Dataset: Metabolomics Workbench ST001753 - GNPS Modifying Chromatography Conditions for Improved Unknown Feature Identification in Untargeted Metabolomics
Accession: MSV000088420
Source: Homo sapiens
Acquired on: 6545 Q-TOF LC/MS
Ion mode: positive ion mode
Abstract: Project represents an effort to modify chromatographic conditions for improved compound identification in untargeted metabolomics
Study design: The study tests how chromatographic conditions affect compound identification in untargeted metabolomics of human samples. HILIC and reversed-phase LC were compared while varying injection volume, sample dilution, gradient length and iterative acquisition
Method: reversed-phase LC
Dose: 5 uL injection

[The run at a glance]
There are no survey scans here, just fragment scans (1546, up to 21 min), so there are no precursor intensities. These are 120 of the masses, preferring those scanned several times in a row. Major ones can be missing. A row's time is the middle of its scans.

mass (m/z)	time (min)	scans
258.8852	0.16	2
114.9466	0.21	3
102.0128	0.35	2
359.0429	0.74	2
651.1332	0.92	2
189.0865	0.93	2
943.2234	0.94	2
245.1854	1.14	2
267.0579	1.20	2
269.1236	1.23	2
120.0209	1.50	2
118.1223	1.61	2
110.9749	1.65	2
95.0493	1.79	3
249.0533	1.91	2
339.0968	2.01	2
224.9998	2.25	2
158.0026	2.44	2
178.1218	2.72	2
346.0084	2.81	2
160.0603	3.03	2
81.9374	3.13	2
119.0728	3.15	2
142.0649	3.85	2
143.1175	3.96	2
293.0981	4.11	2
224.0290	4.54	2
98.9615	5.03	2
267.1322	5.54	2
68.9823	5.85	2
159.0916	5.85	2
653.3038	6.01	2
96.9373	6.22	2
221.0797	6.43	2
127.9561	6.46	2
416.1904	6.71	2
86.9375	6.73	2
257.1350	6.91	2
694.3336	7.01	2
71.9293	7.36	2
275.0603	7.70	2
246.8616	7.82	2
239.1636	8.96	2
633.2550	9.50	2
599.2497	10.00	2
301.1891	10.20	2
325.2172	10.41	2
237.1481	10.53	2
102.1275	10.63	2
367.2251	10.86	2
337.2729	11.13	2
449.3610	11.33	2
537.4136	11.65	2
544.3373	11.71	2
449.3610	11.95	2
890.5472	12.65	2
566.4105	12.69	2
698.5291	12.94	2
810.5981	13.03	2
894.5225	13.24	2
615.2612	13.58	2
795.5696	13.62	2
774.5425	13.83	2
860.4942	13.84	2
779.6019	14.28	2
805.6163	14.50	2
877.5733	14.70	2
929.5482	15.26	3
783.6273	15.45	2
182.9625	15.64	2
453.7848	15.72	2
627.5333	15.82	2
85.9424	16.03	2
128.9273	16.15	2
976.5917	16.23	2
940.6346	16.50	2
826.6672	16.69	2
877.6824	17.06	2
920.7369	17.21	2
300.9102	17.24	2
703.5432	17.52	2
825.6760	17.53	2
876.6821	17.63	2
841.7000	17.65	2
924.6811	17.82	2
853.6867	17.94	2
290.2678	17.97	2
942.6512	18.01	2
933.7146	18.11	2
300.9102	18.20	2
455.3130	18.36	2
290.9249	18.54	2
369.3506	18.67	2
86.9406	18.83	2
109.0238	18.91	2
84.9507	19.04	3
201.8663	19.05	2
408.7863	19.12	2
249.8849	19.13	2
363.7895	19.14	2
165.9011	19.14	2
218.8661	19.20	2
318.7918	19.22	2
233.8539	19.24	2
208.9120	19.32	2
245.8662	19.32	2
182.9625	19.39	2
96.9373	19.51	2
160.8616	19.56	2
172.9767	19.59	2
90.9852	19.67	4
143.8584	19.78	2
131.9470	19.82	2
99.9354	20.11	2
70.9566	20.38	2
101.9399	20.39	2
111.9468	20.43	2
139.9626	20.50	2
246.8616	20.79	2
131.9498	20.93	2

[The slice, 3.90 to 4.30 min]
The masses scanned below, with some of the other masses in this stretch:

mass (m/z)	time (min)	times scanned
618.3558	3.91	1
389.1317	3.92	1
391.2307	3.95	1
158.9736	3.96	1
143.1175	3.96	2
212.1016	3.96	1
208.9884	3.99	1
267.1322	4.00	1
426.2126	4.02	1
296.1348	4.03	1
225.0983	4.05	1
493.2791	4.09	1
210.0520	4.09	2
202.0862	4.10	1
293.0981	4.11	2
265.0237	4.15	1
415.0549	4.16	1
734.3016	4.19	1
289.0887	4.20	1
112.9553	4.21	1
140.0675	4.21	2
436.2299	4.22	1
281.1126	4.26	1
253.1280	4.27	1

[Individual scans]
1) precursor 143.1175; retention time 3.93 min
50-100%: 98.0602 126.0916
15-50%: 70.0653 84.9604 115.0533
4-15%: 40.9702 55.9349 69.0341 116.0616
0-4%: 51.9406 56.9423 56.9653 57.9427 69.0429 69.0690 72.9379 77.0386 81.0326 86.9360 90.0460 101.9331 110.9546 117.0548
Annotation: Tentative composition C7H15N2O+. This scan alone may not settle the call.
Fragment ions:
  69.0341: C4H5O+ (C3H10N2 lost)
  70.0653: C4H8N+ (C3H7NO lost)
  98.0602: C5H8NO+ (C2H7N lost)
  126.0916: C7H12NO+ (NH3 lost)

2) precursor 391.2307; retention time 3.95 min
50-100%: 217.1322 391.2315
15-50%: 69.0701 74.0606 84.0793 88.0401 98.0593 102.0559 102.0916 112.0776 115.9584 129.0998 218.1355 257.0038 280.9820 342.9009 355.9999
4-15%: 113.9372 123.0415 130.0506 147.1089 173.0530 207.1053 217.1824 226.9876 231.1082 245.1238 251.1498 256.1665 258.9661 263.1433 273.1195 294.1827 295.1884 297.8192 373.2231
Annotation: Low-mass fragments fit 102.0916 C5H12NO+, 84.0793 C5H10N+, 74.0606 C3H8NO+, 69.0701 C5H9+. Often a marker: 84.0793 (lysine or pipecolate immonium); isomers are possible. No confident formula. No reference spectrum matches.

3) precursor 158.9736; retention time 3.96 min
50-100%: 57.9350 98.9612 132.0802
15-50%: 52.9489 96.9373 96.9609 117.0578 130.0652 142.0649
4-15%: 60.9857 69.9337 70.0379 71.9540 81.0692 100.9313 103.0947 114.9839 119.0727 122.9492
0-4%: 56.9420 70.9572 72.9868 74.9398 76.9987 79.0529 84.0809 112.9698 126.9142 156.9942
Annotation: No confident formula. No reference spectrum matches.

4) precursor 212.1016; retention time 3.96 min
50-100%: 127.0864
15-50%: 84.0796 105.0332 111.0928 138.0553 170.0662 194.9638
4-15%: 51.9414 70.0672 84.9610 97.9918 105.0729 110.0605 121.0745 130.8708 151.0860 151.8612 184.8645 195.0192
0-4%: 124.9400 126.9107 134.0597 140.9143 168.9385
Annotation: Low-mass fragments fit 138.0553 C7H8NO2+, 127.0864 C6H11N2O+, 110.0605 C6H8NO+, 84.0796 C5H10N+. Often a marker: 84.0796 (lysine or pipecolate immonium); isomers are possible. No confident formula. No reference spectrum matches.

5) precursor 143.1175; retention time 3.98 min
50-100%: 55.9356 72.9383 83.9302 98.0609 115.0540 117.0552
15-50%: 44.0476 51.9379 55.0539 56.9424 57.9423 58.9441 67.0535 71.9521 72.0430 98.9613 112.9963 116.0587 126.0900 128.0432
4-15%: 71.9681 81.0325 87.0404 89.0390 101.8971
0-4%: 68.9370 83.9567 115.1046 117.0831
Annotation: Tentative composition C7H15N2O+.

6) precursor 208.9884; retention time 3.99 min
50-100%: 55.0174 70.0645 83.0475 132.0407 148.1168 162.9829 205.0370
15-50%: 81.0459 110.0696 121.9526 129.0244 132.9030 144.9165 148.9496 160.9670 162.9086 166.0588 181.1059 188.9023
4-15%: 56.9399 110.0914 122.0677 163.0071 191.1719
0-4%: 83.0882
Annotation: Losses from the precursor: CH2O2 to 162.9829. Low-mass fragments fit 55.0174 C3H3O+. No confident formula. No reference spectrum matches.

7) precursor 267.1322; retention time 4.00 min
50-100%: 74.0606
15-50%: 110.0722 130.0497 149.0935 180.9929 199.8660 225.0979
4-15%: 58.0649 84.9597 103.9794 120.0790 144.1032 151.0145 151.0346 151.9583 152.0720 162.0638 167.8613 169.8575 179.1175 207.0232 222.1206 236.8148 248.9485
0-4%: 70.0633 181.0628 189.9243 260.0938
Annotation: Low-mass fragments fit 130.0497 C5H8NO3+, 74.0606 C3H8NO+, 58.0649 C3H8N+. No confident formula. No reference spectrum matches.

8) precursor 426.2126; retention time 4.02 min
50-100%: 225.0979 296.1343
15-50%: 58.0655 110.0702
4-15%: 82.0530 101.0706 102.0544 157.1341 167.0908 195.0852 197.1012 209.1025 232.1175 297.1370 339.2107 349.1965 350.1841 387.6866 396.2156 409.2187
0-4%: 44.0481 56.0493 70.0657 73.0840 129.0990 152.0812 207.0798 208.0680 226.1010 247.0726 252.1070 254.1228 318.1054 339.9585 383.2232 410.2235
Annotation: Low-mass fragments fit 102.0544 C4H8NO2+, 58.0655 C3H8N+. No confident formula. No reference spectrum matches.

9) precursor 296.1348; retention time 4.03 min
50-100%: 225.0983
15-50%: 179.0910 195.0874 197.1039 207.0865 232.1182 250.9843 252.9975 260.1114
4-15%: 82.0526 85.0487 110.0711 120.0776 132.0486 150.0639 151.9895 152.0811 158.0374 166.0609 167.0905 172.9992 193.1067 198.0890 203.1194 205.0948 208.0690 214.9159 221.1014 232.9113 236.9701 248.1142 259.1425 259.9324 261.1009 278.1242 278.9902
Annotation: Tentative composition C12H18N5O4+.
Fragment ions:
  110.0711: C5H8N3+ (C7H10N2O4 lost)
  152.0811: C7H10N3O+ (C5H8N2O3 lost)
  166.0609: C7H8N3O2+ (C5H10N2O2 lost)
  167.0905: C7H11N4O+ (C5H7NO3 lost)
  179.0910: C8H11N4O+ (C4H7NO3 lost)
  193.1067: C9H13N4O+ (C3H5NO3 lost)
  195.0874: C8H11N4O2+ (C4H7NO2 lost)
  197.1039: C10H15NO3+•
  207.0865: C9H11N4O2+ (C3H7NO2 lost)
  208.0690: C9H10N3O3+ (C3H8N2O lost)
  221.1014: C10H13N4O2+ (C2H5NO2 lost)
  232.1182: C11H14N5O+ (CH2O2 + H2O lost)
  248.1142: C11H14N5O2+ (CH4O2 lost)
  260.1114: C12H14N5O2+ (2 H2O lost)
  278.1242: C12H16N5O3+ (H2O lost)
Candidates for C12H19N5O5 [M+H-H2O]+, with the chance of each:
  CC(NC(=O)C(Cc1cnc[nH]1)NC(=O)C(N)CO)C(=O)O 28%
  other 72%

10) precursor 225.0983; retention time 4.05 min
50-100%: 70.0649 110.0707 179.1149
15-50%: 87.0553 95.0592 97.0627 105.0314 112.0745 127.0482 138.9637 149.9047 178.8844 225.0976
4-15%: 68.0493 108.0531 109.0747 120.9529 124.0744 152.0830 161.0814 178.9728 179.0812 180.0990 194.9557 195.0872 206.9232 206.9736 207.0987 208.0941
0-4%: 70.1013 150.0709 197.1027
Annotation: Tentative composition C9H13N4O3+. This ion alone may not settle the call.
Fragment ions:
  68.0493: C4H6N+ (C5H7N3O3 lost)
  70.0649: C4H8N+ (C5H5N3O3 lost)
  87.0553: C3H7N2O+ (C6H6N2O2 lost)
  95.0592: C5H7N2+ (C4H6N2O3 lost)
  105.0314: C5H3N3+•
  109.0747: C6H9N2+ (C3H4N2O3 lost)
  110.0707: C5H8N3+ (C4H5NO3 lost)
  112.0745: C6H10NO+ (C3H3N3O2 lost)
  124.0744: C7H10NO+ (C2H3N3O2 lost)
  127.0482: C5H7N2O2+ (C4H6N2O lost)
  161.0814: C8H9N4+ (CH2O2 + H2O lost)
  195.0872: C8H11N4O2+ (CH2O lost)
  208.0941: C9H12N4O2+•
  225.0976: C9H13N4O3+ (precursor)

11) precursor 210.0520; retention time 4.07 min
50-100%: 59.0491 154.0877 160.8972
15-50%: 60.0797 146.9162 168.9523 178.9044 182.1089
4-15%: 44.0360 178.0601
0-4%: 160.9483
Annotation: Low-mass fragments fit 60.0797 C3H10N+, 59.0491 C3H7O+. No confident formula. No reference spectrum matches.

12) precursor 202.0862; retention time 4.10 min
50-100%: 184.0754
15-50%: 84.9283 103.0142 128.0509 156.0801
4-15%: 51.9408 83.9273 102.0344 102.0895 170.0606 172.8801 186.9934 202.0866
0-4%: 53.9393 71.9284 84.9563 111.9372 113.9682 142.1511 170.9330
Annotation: Losses from the precursor: H2O to 184.0754, CH2O2 to 156.0801. Low-mass fragments fit 156.0801 C11H10N+, 102.0344 C7H4N+. No confident formula. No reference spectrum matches.

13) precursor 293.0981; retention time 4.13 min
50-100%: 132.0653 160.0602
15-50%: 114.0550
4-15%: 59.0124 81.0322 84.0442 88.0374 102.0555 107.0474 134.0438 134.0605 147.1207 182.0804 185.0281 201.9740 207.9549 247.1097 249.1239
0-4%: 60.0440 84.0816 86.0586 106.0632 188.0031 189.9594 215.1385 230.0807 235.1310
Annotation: [M+H]+ of C10H16N2O8, probably EDTA, O=C(O)CN(CCN(CC(=O)O)CC(=O)O)CC(=O)O. Likely class: Carboxylic acids and derivatives.
Fragment ions:
  59.0124: C2H3O2+
  81.0322: C5H5O+
  84.0442: C4H6NO+
  102.0555: C4H8NO2+ (C6H9NO6 lost)
  107.0474: C7H7O+ (C3H10N2O7 lost)
  114.0550: C5H8NO2+ (C5H9NO6 lost)
  132.0653: C5H10NO3+ (C5H7NO5 lost)
  134.0438: C4H8NO4+ (piece *N(CC(=O)O)CC(=O)O)
  160.0602: C6H10NO4+ (piece *CCN(CC(=O)O)CC(=O)O)
  182.0804: C9H12NO3+ (CH5NO5 lost)
  185.0281: C4H9O8+ (C6H8N2 lost)
Candidates for C10H16N2O8 [M+H]+, with the chance of each:
  EDTA, O=C(O)CN(CCN(CC(=O)O)CC(=O)O)CC(=O)O 76%
  CC(=O)ON(CCN(CC(=O)O)CC(=O)O)CC(=O)O 5%
  O=CC(O)N(CCN(CC(=O)O)CC(=O)O)CC(=O)O 5%
  other 14%

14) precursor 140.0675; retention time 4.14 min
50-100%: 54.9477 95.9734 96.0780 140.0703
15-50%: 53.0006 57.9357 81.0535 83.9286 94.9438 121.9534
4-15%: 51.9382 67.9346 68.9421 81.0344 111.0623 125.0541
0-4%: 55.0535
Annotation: Likely inorganic or metal-containing ion. This scan alone may not settle the call.

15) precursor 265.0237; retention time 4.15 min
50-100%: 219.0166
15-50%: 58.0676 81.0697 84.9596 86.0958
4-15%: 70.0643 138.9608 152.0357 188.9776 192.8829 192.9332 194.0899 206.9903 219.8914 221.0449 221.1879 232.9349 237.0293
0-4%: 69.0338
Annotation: Losses from the precursor: CH2O2 to 219.0166, C6H12O6 to 84.9596. No confident formula. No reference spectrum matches.

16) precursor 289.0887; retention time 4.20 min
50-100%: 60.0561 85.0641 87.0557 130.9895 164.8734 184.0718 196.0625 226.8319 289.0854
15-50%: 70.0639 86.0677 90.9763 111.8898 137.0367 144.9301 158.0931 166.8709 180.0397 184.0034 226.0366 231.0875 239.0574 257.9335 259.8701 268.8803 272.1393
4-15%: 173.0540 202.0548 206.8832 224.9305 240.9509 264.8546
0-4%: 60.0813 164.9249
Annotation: Low-mass fragments fit 173.0540 C6H9N2O4+, 87.0557 C3H7N2O+, 70.0639 C4H8N+. Often a marker: 70.0639 (proline immonium); isomers are possible. No confident formula. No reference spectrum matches.

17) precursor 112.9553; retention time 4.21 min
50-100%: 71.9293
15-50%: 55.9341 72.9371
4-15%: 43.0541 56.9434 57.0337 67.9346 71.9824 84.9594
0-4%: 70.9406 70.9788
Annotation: Likely inorganic or metal-containing ion.

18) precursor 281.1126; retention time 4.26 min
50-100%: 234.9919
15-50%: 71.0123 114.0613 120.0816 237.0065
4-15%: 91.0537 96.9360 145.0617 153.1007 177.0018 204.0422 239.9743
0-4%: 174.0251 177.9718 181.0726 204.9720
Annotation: Low-mass fragments fit 91.0537 C7H7+, 71.0123 C3H3O2+. No confident formula. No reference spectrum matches.

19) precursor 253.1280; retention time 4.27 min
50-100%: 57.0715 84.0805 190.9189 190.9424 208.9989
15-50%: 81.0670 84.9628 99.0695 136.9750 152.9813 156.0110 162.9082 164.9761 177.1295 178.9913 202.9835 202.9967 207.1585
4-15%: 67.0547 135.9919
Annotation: Low-mass fragments fit 84.0805 C5H10N+, 67.0547 C5H7+. Often a marker: 84.0805 (lysine or pipecolate immonium); isomers are possible. No confident formula. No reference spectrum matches.

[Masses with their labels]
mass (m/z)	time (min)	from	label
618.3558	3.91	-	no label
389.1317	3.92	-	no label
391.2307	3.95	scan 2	no label
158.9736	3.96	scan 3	no label
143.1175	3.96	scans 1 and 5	tentatively C7H15N2O+
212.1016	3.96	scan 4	no label
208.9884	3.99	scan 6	no label
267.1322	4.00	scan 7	no label
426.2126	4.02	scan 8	no label
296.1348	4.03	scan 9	tentatively C12H18N5O4+
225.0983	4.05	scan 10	tentatively C9H13N4O3+
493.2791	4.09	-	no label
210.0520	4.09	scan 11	no label
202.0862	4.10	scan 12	no label
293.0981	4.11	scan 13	likely EDTA, C10H16N2O8 [M+H]+, usually a lab contaminant
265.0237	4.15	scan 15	no label
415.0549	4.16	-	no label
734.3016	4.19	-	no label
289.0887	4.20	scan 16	no label
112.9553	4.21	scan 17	probably an inorganic or metal-containing ion
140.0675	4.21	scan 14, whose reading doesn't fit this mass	no label
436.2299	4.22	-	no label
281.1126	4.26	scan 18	no label
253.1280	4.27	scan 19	no label